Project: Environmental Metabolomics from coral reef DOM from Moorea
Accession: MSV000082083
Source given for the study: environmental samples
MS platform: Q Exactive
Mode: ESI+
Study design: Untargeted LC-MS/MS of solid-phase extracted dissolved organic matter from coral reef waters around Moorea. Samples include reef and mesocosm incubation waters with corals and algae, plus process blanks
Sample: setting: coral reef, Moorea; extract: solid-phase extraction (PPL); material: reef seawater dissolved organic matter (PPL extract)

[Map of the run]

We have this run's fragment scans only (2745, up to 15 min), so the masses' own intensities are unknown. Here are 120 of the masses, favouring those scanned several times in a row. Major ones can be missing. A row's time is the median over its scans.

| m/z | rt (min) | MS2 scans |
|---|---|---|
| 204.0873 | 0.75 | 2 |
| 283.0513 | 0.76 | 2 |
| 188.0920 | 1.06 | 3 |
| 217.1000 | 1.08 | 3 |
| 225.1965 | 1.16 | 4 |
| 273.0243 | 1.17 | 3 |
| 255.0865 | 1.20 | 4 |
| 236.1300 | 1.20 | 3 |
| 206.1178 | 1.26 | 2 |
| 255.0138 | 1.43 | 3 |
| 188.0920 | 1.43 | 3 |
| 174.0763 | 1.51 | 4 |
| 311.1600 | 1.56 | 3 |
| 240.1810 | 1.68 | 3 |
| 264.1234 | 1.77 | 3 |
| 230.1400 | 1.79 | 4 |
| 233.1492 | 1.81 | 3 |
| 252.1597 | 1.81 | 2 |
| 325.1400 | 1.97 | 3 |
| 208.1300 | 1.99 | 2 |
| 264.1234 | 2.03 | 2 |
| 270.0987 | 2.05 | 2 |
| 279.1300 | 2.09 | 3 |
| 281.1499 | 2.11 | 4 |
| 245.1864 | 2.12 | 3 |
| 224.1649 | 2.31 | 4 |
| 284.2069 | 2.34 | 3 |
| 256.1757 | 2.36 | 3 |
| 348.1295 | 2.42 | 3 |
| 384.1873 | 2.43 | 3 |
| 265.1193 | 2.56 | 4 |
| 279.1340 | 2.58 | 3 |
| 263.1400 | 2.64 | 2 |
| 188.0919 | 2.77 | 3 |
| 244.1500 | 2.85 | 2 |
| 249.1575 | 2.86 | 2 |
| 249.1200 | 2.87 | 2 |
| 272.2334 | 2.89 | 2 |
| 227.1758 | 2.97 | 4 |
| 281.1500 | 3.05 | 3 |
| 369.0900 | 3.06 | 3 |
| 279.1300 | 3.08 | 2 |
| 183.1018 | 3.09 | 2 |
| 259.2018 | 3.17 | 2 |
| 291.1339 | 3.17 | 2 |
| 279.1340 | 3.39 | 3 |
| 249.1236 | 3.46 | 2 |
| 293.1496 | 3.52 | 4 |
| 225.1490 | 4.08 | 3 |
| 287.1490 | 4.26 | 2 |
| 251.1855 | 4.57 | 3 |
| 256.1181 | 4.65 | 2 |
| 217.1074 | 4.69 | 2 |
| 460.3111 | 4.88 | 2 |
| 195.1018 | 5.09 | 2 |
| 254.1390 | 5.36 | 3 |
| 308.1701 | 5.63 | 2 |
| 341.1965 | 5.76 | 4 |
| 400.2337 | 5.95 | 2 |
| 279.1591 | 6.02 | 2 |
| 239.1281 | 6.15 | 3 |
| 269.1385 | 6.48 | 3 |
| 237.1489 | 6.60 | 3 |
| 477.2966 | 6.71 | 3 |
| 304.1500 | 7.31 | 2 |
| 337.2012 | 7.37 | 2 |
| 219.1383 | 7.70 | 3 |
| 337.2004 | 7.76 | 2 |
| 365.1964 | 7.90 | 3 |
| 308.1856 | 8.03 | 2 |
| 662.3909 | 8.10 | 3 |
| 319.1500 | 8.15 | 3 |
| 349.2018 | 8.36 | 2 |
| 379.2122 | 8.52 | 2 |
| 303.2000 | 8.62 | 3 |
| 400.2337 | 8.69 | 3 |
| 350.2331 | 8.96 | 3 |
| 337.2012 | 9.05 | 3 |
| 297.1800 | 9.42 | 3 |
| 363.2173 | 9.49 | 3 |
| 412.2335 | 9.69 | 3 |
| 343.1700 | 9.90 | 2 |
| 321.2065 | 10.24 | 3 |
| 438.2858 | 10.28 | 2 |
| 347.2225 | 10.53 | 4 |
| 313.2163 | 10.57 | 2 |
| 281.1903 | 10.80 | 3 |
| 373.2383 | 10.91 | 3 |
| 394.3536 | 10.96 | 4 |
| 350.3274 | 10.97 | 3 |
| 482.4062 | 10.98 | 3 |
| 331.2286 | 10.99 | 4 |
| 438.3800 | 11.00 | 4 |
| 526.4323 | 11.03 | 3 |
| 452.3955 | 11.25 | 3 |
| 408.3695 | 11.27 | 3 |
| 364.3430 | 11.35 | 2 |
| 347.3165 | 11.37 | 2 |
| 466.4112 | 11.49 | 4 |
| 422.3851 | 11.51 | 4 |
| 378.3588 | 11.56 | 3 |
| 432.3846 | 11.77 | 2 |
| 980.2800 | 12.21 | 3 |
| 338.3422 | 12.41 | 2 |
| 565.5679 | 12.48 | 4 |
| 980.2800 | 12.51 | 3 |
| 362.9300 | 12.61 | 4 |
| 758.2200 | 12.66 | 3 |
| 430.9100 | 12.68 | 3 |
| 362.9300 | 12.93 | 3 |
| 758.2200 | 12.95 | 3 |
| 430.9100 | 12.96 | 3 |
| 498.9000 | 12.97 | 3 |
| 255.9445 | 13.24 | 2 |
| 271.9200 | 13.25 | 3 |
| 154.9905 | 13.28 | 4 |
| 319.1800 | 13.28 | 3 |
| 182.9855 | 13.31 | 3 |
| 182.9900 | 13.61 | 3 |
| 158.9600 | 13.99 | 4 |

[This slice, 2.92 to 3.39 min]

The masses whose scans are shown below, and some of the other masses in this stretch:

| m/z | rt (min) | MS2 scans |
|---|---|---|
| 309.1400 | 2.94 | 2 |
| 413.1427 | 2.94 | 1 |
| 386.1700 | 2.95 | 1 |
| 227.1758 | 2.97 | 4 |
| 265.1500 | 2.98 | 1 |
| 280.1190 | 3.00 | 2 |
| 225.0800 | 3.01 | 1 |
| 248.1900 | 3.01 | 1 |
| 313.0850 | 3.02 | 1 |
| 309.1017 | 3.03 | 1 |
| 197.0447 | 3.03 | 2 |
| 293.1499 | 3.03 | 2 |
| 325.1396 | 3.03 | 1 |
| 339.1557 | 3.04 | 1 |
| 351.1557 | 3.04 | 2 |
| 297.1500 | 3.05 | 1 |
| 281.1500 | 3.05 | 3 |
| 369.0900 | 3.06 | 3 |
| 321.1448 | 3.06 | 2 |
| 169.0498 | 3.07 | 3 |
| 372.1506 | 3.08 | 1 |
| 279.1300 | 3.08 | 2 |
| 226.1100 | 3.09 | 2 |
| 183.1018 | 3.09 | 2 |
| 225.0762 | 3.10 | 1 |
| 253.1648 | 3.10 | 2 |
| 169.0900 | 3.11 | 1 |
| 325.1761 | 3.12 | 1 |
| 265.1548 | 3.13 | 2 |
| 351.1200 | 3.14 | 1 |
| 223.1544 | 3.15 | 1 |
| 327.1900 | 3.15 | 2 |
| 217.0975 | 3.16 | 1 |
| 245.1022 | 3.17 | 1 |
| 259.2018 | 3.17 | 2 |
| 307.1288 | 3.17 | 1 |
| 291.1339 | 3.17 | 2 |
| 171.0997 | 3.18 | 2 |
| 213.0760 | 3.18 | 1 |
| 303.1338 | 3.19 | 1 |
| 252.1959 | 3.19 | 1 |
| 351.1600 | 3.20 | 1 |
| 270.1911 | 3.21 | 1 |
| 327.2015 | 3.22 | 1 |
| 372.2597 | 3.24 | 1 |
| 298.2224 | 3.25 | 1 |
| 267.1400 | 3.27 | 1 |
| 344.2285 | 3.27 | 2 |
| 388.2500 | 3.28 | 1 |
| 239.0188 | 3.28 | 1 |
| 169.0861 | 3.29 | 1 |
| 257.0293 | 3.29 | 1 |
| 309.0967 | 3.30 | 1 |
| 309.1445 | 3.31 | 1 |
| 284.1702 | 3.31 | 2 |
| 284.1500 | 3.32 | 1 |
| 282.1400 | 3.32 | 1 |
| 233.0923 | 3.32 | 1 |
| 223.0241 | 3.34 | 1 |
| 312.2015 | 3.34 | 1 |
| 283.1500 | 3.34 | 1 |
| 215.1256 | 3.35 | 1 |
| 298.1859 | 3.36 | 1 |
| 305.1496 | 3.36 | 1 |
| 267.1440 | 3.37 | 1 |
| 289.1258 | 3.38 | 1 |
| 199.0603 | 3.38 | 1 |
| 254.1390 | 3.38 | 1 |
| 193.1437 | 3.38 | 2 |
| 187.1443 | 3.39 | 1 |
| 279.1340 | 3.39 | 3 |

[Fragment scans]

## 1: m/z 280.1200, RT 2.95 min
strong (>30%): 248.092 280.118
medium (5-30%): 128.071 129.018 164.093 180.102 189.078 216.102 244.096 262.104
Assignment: Ion C14H18NO5+, likely [M+H]+ of C14H17NO5; structure open. Confidence 0.70.
Peak formulas, by exact mass: m/z 280.118 precursor | m/z 248.092 C13H14NO4+ | m/z 244.096 C14H14NO3+ | m/z 216.102 C13H14NO2+ | m/z 180.102 C10H14NO2+ | m/z 129.018 C5H5O4+ | m/z 128.071 C6H10NO2+

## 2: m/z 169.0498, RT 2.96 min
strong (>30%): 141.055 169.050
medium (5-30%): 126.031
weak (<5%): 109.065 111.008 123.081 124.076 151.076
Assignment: Ion formula C8H9O4+; adduct and structure open. Confidence 1.00. Class: Organooxygen compounds.
Peak formulas, by exact mass: m/z 169.050 precursor | m/z 141.055 C7H9O3+ | m/z 126.031 C6H6O3+• | m/z 111.008 C5H3O3+

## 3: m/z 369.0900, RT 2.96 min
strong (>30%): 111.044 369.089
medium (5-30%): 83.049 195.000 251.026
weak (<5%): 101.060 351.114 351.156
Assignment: Formula candidates: C20H18O5P+ 0.10. Low-mass fragments fit 111.044 C6H7O2+, 83.049 C5H7O+.

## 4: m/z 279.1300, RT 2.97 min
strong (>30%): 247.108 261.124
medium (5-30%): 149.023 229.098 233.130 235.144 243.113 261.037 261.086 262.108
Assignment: Unknown.

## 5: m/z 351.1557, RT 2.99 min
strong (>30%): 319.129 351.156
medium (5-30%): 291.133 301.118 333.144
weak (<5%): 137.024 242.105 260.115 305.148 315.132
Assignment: Ion C17H23N2O6+, likely [M+H]+ of C17H22N2O6; structure open. Confidence 0.83.
Peak formulas, by exact mass: m/z 351.156 precursor | m/z 333.144 C17H21N2O5+ | m/z 319.129 C16H19N2O5+ | m/z 301.118 C16H17N2O4+ | m/z 137.024 C7H5O3+

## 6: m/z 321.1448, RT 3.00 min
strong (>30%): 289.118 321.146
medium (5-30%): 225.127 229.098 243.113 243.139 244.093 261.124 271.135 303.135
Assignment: Ion formula C16H21N2O5+; adduct and structure open. Confidence 1.00.
Peak formulas, by exact mass: m/z 321.146 precursor | m/z 289.118 C15H17N2O4+ | m/z 261.124 C14H17N2O3+ | m/z 243.113 C14H15N2O2+ | m/z 229.098 C13H13N2O2+

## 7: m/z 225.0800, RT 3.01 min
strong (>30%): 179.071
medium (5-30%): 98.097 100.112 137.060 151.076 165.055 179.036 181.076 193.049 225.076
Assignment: Low-mass fragments fit 98.097 C6H12N+.

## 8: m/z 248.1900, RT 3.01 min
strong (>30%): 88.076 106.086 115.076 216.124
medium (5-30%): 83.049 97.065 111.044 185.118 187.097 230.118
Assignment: Not annotated.

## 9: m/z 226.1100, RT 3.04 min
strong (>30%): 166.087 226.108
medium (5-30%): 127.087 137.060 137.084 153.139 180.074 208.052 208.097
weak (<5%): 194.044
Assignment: Ion C11H16NO4+, likely [M+H]+ of C11H15NO4; structure open. Confidence 0.73.
Peak formulas, by exact mass: m/z 226.108 precursor | m/z 208.097 C11H14NO3+ | m/z 166.087 C9H12NO2+ | m/z 137.084 C8H11NO+• | m/z 137.060 C8H9O2+

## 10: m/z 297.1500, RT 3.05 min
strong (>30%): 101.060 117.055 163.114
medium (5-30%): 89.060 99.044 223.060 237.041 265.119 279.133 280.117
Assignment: Low-mass fragments fit 117.055 C5H9O3+, 101.060 C5H9O2+, 99.044 C5H7O2+, 89.060 C4H9O2+. Commonly read as 89.060 (polyethylene glycol unit), though other structures fit.

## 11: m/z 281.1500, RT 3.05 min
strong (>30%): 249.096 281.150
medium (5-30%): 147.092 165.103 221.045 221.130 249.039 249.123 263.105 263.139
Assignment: Ion formula probably C14H21N2O4+.

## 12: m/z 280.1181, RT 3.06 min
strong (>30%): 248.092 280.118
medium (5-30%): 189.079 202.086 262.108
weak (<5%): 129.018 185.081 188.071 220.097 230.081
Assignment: Ion formula C14H18NO5+; adduct and structure open. Confidence 1.00.
Peak formulas, by exact mass: m/z 280.118 precursor | m/z 262.108 C14H16NO4+ | m/z 248.092 C13H14NO4+ | m/z 202.086 C12H12NO2+ | m/z 188.071 C11H10NO2+

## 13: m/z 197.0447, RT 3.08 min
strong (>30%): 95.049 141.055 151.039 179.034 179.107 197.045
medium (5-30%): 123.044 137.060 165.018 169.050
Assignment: Ion C9H9O5+, likely [M+H]+ of C9H8O5; structure open. Confidence 0.71.
Peak formulas, by exact mass: m/z 197.045 precursor | m/z 179.034 C9H7O4+ | m/z 169.050 C8H9O4+ | m/z 165.018 C8H5O4+ | m/z 151.039 C8H7O3+ | m/z 141.055 C7H9O3+ | m/z 123.044 C7H7O2+ | m/z 95.049 C6H7O+

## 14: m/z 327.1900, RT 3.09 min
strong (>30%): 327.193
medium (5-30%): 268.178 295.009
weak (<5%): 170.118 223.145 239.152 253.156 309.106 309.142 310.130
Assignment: Low-mass fragments fit 170.118 C9H16NO2+.

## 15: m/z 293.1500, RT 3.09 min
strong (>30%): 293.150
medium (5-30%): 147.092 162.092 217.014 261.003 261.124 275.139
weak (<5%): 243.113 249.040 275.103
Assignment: Ion C15H21N2O4+, likely [M+H]+ of C15H20N2O4; structure open. Confidence 0.80.
Peak formulas, by exact mass: m/z 293.150 precursor | m/z 275.139 C15H19N2O3+ | m/z 261.124 C14H17N2O3+ | m/z 243.113 C14H15N2O2+ | m/z 162.092 C10H12NO+ | m/z 147.092 C9H11N2+

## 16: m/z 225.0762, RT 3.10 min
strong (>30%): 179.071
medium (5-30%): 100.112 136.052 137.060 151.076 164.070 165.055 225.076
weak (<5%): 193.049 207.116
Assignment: Ion C11H13O5+, likely [M+H]+ of C11H12O5; structure open. Confidence 0.96.
Peak formulas, by exact mass: m/z 225.076 precursor | m/z 193.049 C10H9O4+ | m/z 179.071 C10H11O3+ | m/z 165.055 C9H9O3+ | m/z 151.076 C9H11O2+ | m/z 137.060 C8H9O2+

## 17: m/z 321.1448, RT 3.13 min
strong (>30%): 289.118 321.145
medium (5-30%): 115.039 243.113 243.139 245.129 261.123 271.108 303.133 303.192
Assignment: Ion C16H21N2O5+, likely [M+H]+ of C16H20N2O5; structure open. A better scan would help confirm this. Confidence 0.71.
Peak formulas, by exact mass: m/z 321.145 precursor | m/z 289.118 C15H17N2O4+ | m/z 271.108 C15H15N2O3+ | m/z 261.123 C14H17N2O3+ | m/z 245.129 C14H17N2O2+ | m/z 243.113 C14H15N2O2+ | m/z 115.039 C5H7O3+

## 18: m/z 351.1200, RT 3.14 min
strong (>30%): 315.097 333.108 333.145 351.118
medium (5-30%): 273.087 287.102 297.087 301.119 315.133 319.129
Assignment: Ion formula C16H19N2O7+; adduct and structure open. Confidence 0.90.
Peak formulas, by exact mass: m/z 351.118 precursor | m/z 333.108 C16H17N2O6+ | m/z 315.097 C16H15N2O5+ | m/z 297.087 C16H13N2O4+ | m/z 273.087 C14H13N2O4+

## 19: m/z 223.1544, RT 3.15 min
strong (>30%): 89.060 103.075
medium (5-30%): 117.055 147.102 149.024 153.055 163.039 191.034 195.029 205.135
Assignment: Ion C10H23O5+, likely [M+H]+ of C10H22O5; structure open. Confidence 0.95. Class: Organooxygen compounds.
Possible structures for C10H22O5 [M+H]+ (probability): CC(O)COC(C)COCCOCCO (in silico) (0.16) | 2-[2-[2-(2-hydroxyethoxy)ethoxy]propoxy]propan-1-ol, CC(CO)OCC(C)OCCOCCO (0.08) | CC(CO)OC(C)COCCOCCO (in silico) (0.03) | not listed (0.73)
Peak formulas, by exact mass: m/z 147.102 C7H15O3+ | m/z 117.055 C5H9O3+ | m/z 103.075 C5H11O2+ | m/z 89.060 C4H9O2+

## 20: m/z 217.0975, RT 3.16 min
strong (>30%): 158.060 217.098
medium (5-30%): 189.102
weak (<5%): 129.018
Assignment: Ion C12H13N2O2+, likely [M+H]+ of C12H12N2O2; structure open. Confidence 0.76.
Possible structures for C12H12N2O2 [M+H]+ (probability): N-(1H-indol-3-ylmethyl)-2-oxopropanamide, CC(=O)C(=O)NCc1c[nH]c2ccccc12 (0.10) | CC(=O)N(C=O)Cc1c[nH]c2ccccc12 (in silico) (0.06) | N-[2-(1H-indol-3-yl)ethyl]-2-oxoacetamide, O=CC(=O)NCCc1c[nH]c2ccccc12 (0.03) | not listed (0.81)
Peak formulas, by exact mass: m/z 217.098 precursor | m/z 189.102 C11H13N2O+ | m/z 158.060 C10H8NO+

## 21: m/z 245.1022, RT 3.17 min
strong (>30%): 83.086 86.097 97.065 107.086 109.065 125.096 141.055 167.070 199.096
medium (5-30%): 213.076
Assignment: Mass differences fit CH4O to 213.076, CH2O2 to 199.096. Low-mass fragments fit 167.070 C9H11O3+, 141.055 C7H9O3+, 125.096 C8H13O+, 109.065 C7H9O+, 107.086 C8H11+, 97.065 C6H9O+, 86.097 C5H12N+, 83.086 C6H11+. Commonly read as 86.097 (leucine or isoleucine immonium), though other structures fit.

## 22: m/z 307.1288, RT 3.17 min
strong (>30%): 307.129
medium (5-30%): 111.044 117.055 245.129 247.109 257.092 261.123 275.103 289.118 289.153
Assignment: Ion formula probably C15H19N2O5+. Confidence 0.79.
Peak formulas, by exact mass: m/z 307.129 precursor | m/z 289.118 C15H17N2O4+ | m/z 275.103 C14H15N2O4+ | m/z 261.123 C14H17N2O3+ | m/z 257.092 C14H13N2O3+ | m/z 247.109 C13H15N2O3+ | m/z 245.129 C14H17N2O2+ | m/z 117.055 C5H9O3+ | m/z 111.044 C6H7O2+

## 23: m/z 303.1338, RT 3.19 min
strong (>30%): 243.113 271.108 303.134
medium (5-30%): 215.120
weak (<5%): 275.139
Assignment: Ion formula C16H19N2O4+; adduct and structure open. Confidence 0.99.
Peak formulas, by exact mass: m/z 303.134 precursor | m/z 271.108 C15H15N2O3+ | m/z 243.113 C14H15N2O2+

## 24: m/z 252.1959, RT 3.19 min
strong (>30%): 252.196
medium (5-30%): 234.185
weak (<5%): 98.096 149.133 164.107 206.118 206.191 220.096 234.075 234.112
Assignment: Ion formula C15H26NO2+; adduct and structure open. Confidence 0.99.
Peak formulas, by exact mass: m/z 252.196 precursor | m/z 234.185 C15H24NO+ | m/z 206.191 C14H24N+ | m/z 164.107 C10H14NO+ | m/z 149.133 C11H17+ | m/z 98.096 C6H12N+

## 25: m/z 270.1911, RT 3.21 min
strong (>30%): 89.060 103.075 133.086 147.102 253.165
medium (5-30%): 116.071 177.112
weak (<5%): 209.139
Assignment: Best structure, with high confidence: 2,5,8,11,14-Pentaoxahexadecan-16-ol, COCCOCCOCCOCCOCCO (C11H24O6, [M+NH4]+). Confidence 0.95.
Possible structures for C11H24O6 [M+NH4]+ (probability): 2,5,8,11,14-Pentaoxahexadecan-16-ol, COCCOCCOCCOCCOCCO (0.95) | not listed (0.05)
Peak formulas, by exact mass: m/z 253.165 C11H25O6+ | m/z 177.112 C8H17O4+ | m/z 147.102 C7H15O3+ (*CCOCCOCCOC) | m/z 133.086 C6H13O3+ | m/z 103.075 C5H11O2+ (*CCOCCOC) | m/z 89.060 C4H9O2+

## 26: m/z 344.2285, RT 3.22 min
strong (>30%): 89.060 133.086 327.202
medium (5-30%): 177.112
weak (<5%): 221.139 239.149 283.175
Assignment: Best structure, with high confidence: heptaethylene glycol, OCCOCCOCCOCCOCCOCCOCCO (C14H30O8, [M+NH4]+). Confidence 0.96. Class: Organooxygen compounds.
Possible structures for C14H30O8 [M+NH4]+ (probability): heptaethylene glycol, OCCOCCOCCOCCOCCOCCOCCO (0.96) | not listed (0.04)
Peak formulas, by exact mass: m/z 327.202 C14H31O8+ | m/z 177.112 C8H17O4+ (*CCOCCOCCOCCO) | m/z 133.086 C6H13O3+ (*CCOCCOCCO) | m/z 89.060 C4H9O2+ (*CCOCCO)

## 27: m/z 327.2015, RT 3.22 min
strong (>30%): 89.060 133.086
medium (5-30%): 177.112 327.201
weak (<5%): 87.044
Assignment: Elutes with scan 26, and together they fit one molecule, C14H30O8, as [M+NH4]+ there and [M+H]+ here. The ion is then C14H31O8+.
Peak formulas, by exact mass: m/z 327.201 precursor | m/z 177.112 C8H17O4+ | m/z 133.086 C6H13O3+ | m/z 89.060 C4H9O2+

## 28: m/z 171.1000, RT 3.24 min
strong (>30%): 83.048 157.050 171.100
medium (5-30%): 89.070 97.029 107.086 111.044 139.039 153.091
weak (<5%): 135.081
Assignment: Low-mass fragments fit 153.091 C9H13O2+, 111.044 C6H7O2+, 107.086 C8H11+, 97.029 C5H5O2+.

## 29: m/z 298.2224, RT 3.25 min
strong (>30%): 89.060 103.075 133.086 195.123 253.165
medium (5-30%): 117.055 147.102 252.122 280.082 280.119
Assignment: Ion C13H32NO6+, likely [M+NH4]+ of C13H28O6; structure open. A better scan would help confirm this. Confidence 0.72.
Peak formulas, by exact mass: m/z 253.165 C11H25O6+ | m/z 195.123 C8H19O5+ | m/z 147.102 C7H15O3+ | m/z 133.086 C6H13O3+ | m/z 117.055 C5H9O3+ | m/z 103.075 C5H11O2+ | m/z 89.060 C4H9O2+

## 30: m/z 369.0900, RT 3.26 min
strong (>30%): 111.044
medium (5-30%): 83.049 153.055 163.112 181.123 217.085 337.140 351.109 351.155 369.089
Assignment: Low-mass fragments fit 163.112 C11H15O+, 153.055 C8H9O3+, 111.044 C6H7O2+, 83.049 C5H7O+.

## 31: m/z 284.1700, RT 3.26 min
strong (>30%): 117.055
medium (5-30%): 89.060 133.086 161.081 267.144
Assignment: [M+NH4]+ of C11H22O7; best candidate, uncertain: COC(=O)COCCOCCOCCOCCO. Confidence 0.69. Class: Carboxylic acids and derivatives.
Possible structures for C11H22O7 [M+NH4]+ (probability): COC(=O)COCCOCCOCCOCCO (0.69) | not listed (0.31)
Peak formulas, by exact mass: m/z 267.144 C11H23O7+ | m/z 133.086 C6H13O3+ | m/z 117.055 C5H9O3+ | m/z 89.060 C4H9O2+

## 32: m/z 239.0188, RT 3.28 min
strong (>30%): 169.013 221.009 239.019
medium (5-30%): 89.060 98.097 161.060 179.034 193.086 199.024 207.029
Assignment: Ion formula C10H7O7+; adduct and structure open. Confidence 0.95.
Peak formulas, by exact mass: m/z 239.019 precursor | m/z 169.013 C7H5O5+

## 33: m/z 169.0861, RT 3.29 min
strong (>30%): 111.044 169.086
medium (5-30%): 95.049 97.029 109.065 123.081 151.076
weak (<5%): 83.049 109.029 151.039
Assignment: Ion C9H13O3+, likely [M+H]+ of C9H12O3; structure open. Confidence 0.85.
Peak formulas, by exact mass: m/z 169.086 precursor | m/z 151.076 C9H11O2+ | m/z 123.081 C8H11O+ | m/z 111.044 C6H7O2+ | m/z 109.065 C7H9O+ | m/z 109.029 C6H5O2+ | m/z 97.029 C5H5O2+ | m/z 95.049 C6H7O+

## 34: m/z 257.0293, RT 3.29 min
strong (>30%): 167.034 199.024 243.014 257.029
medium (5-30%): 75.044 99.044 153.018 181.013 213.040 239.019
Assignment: Ion formula C10H9O8+; adduct and structure open. Confidence 0.99.
Peak formulas, by exact mass: m/z 257.029 precursor | m/z 243.014 C9H7O8+ | m/z 239.019 C10H7O7+ | m/z 213.040 C9H9O6+ | m/z 199.024 C8H7O6+ | m/z 181.013 C8H5O5+ | m/z 167.034 C8H7O4+ | m/z 153.018 C7H5O4+

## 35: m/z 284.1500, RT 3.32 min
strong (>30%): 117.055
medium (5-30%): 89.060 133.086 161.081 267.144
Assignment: Ion formula probably C14H22NO5+. Another ion of the same compound would help confirm this. Confidence 0.66.
Peak formulas, by exact mass: m/z 161.081 C7H13O4+ | m/z 133.086 C6H13O3+ | m/z 117.055 C5H9O3+ | m/z 89.060 C4H9O2+

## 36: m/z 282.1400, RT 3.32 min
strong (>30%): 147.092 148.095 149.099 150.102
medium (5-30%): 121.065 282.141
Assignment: Low-mass fragments fit 147.092 C9H11N2+.

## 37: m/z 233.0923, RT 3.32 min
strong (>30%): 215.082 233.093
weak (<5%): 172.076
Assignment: Ion C12H13N2O3+, likely [M+H]+ of C12H12N2O3; structure open. Confidence 0.84.
Possible structures for C12H12N2O3 [M+H]+ (probability): nalidixic acid, CCn1cc(C(=O)O)c(=O)c2ccc(C)nc21 (0.25) | COc1ccc2nc3n(c(=O)c2c1)CCC3O (0.07) | not listed (0.68)
Peak formulas, by exact mass: m/z 233.093 precursor | m/z 215.082 C12H11N2O2+ | m/z 172.076 C11H10NO+

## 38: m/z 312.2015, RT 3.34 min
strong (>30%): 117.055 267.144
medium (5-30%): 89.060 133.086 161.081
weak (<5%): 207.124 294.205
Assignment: Ion C13H30NO7+, likely [M+NH4]+ of C13H26O7; structure open. Confidence 0.92.
Possible structures for C13H26O7 [M+NH4]+ (probability): CCOCCOCCOCCOCCOCC(=O)OC (0.08) | CCOC(=O)CCOCCOCCOCCOCCO (0.07) | not listed (0.85)
Peak formulas, by exact mass: m/z 267.144 C11H23O7+ | m/z 207.124 C9H19O5+ | m/z 161.081 C7H13O4+ | m/z 133.086 C6H13O3+ | m/z 117.055 C5H9O3+ | m/z 89.060 C4H9O2+

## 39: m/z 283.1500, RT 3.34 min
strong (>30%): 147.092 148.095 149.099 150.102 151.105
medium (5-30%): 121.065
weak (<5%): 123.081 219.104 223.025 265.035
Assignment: No confident match or formula.

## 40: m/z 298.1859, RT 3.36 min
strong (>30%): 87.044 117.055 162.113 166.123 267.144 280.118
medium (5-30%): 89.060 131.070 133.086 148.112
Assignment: Formula candidates: C12H28NO7+ 0.23. Mass differences fit CH5N to 267.144. Low-mass fragments fit 162.113 C7H16NO3+, 133.086 C6H13O3+, 89.060 C4H9O2+, 87.044 C4H7O2+. Commonly read as 133.086 (polyethylene glycol unit), 89.060 (polyethylene glycol unit), though other structures fit.

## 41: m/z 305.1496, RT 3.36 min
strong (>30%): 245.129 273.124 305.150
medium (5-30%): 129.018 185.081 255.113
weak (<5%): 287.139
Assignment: Ion C16H21N2O4+, likely [M+H]+ of C16H20N2O4; structure open. Confidence 0.94.
Possible structures for C16H20N2O4 [M+H]+ (probability): Tomaymycin, CC=C1CC2C(OC)Nc3cc(O)c(OC)cc3C(=O)N2C1 (0.39) | not listed (0.61)
Peak formulas, by exact mass: m/z 305.150 precursor | m/z 287.139 C16H19N2O3+ | m/z 273.124 C15H17N2O3+ | m/z 255.113 C15H15N2O2+ | m/z 245.129 C14H17N2O2+ | m/z 185.081 C9H13O4+ | m/z 129.018 C5H5O4+

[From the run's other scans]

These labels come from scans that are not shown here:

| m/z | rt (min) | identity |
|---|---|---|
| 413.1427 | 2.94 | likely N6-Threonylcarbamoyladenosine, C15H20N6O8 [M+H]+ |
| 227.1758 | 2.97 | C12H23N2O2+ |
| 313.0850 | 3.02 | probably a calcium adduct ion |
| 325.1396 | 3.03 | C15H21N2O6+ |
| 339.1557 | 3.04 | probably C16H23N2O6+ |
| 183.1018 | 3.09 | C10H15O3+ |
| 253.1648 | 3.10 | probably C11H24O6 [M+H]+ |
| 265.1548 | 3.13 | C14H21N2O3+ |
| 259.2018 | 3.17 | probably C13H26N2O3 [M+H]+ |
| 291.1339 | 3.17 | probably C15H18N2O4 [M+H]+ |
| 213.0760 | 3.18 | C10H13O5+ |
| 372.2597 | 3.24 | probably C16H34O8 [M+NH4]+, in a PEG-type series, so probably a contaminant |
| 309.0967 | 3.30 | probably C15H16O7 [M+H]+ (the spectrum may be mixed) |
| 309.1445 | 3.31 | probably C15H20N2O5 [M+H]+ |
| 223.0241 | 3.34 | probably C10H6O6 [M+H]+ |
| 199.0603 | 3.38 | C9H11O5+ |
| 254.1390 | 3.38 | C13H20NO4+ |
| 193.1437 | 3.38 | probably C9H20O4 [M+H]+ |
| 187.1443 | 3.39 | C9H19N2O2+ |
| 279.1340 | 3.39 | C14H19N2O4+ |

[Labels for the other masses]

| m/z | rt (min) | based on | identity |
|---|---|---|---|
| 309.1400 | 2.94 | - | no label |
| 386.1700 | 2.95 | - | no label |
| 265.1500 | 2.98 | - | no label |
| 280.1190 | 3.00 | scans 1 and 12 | probably C14H17NO5 [M+H]+ |
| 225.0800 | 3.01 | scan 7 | no label |
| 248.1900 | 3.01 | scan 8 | no label |
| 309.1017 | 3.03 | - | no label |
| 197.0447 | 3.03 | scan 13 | probably C9H8O5 [M+H]+ |
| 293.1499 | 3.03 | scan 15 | probably C15H20N2O4 [M+H]+ |
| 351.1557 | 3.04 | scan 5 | probably C17H22N2O6 [M+H]+ |
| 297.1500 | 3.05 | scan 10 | no label |
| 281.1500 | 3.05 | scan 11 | tentatively C14H21N2O4+ |
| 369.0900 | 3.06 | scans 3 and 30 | no label |
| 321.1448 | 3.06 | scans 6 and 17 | probably C16H20N2O5 [M+H]+ |
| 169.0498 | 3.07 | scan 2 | C8H9O4+ |
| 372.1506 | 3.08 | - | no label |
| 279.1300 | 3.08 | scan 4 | no label |
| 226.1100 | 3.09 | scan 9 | probably C11H15NO4 [M+H]+ |
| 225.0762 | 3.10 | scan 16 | probably C11H12O5 [M+H]+ |
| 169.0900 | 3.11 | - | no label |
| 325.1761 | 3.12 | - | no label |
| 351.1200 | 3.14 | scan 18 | C16H19N2O7+ |
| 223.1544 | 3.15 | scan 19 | probably C10H22O5 [M+H]+ |
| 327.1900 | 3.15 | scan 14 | no label |
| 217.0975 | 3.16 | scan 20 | probably C12H12N2O2 [M+H]+ |
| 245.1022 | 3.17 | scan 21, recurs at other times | no label (perhaps background, or a peak's tail) |
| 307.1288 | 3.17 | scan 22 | tentatively C15H19N2O5+ |
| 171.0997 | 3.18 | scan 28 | no label |
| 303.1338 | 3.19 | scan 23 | C16H19N2O4+ |
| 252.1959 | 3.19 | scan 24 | C15H26NO2+ |
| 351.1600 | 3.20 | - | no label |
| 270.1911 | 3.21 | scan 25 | 2,5,8,11,14-Pentaoxahexadecan-16-ol, C11H24O6 [M+NH4]+, usually a lab contaminant |
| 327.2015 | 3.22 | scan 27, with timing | probably [M+H]+ of the molecule that gives 344.2285 (heptaethylene glycol), usually a lab contaminant |
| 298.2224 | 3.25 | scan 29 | probably C13H28O6 [M+NH4]+ |
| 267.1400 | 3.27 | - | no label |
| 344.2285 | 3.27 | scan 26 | heptaethylene glycol, C14H30O8 [M+NH4]+, usually a lab contaminant |
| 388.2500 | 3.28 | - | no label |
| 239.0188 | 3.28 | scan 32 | C10H7O7+ |
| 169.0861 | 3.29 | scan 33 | probably C9H12O3 [M+H]+ |
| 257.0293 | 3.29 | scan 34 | C10H9O8+ |
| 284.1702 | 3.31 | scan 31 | tentatively COC(=O)COCCOCCOCCOCCO, C11H22O7 [M+NH4]+, usually a lab contaminant |
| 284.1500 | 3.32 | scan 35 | tentatively C14H22NO5+ |
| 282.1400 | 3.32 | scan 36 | no label |
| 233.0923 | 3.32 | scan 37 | probably C12H12N2O3 [M+H]+ |
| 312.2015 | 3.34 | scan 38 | probably C13H26O7 [M+NH4]+ |
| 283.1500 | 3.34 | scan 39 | no label |
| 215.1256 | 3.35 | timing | probably [M+Na]+ of the molecule that gives 193.1437 (C9H20O4) |
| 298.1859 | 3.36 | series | probably an ethoxylated polymer, one of a series with steps of C2H4O |
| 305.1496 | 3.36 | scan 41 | probably C16H20N2O4 [M+H]+ |
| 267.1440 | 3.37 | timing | probably [M+H]+ of the molecule that gives 284.1702 (tentatively COC(=O)COCCOCCOCCOCCO), usually a lab contaminant |
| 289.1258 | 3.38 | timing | probably [M+Na]+ of the molecule that gives 284.1702 (tentatively COC(=O)COCCOCCOCCOCCO), usually a lab contaminant |

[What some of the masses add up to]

- At 3.27 min, 2 masses probably come from one molecule, heptaethylene glycol (C14H30O8), usually a lab contaminant: 344.2285 [M+NH4]+ and 327.2015 [M+H]+.
- At 3.31 min, 3 masses probably come from one molecule, tentatively COC(=O)COCCOCCOCCOCCO (C11H22O7), usually a lab contaminant: 284.1702 [M+NH4]+, 267.1440 [M+H]+ and 289.1258 [M+Na]+.
- At 3.38 min, 2 masses probably come from one molecule, C9H20O4: 193.1437 [M+H]+ and 215.1256 [M+Na]+.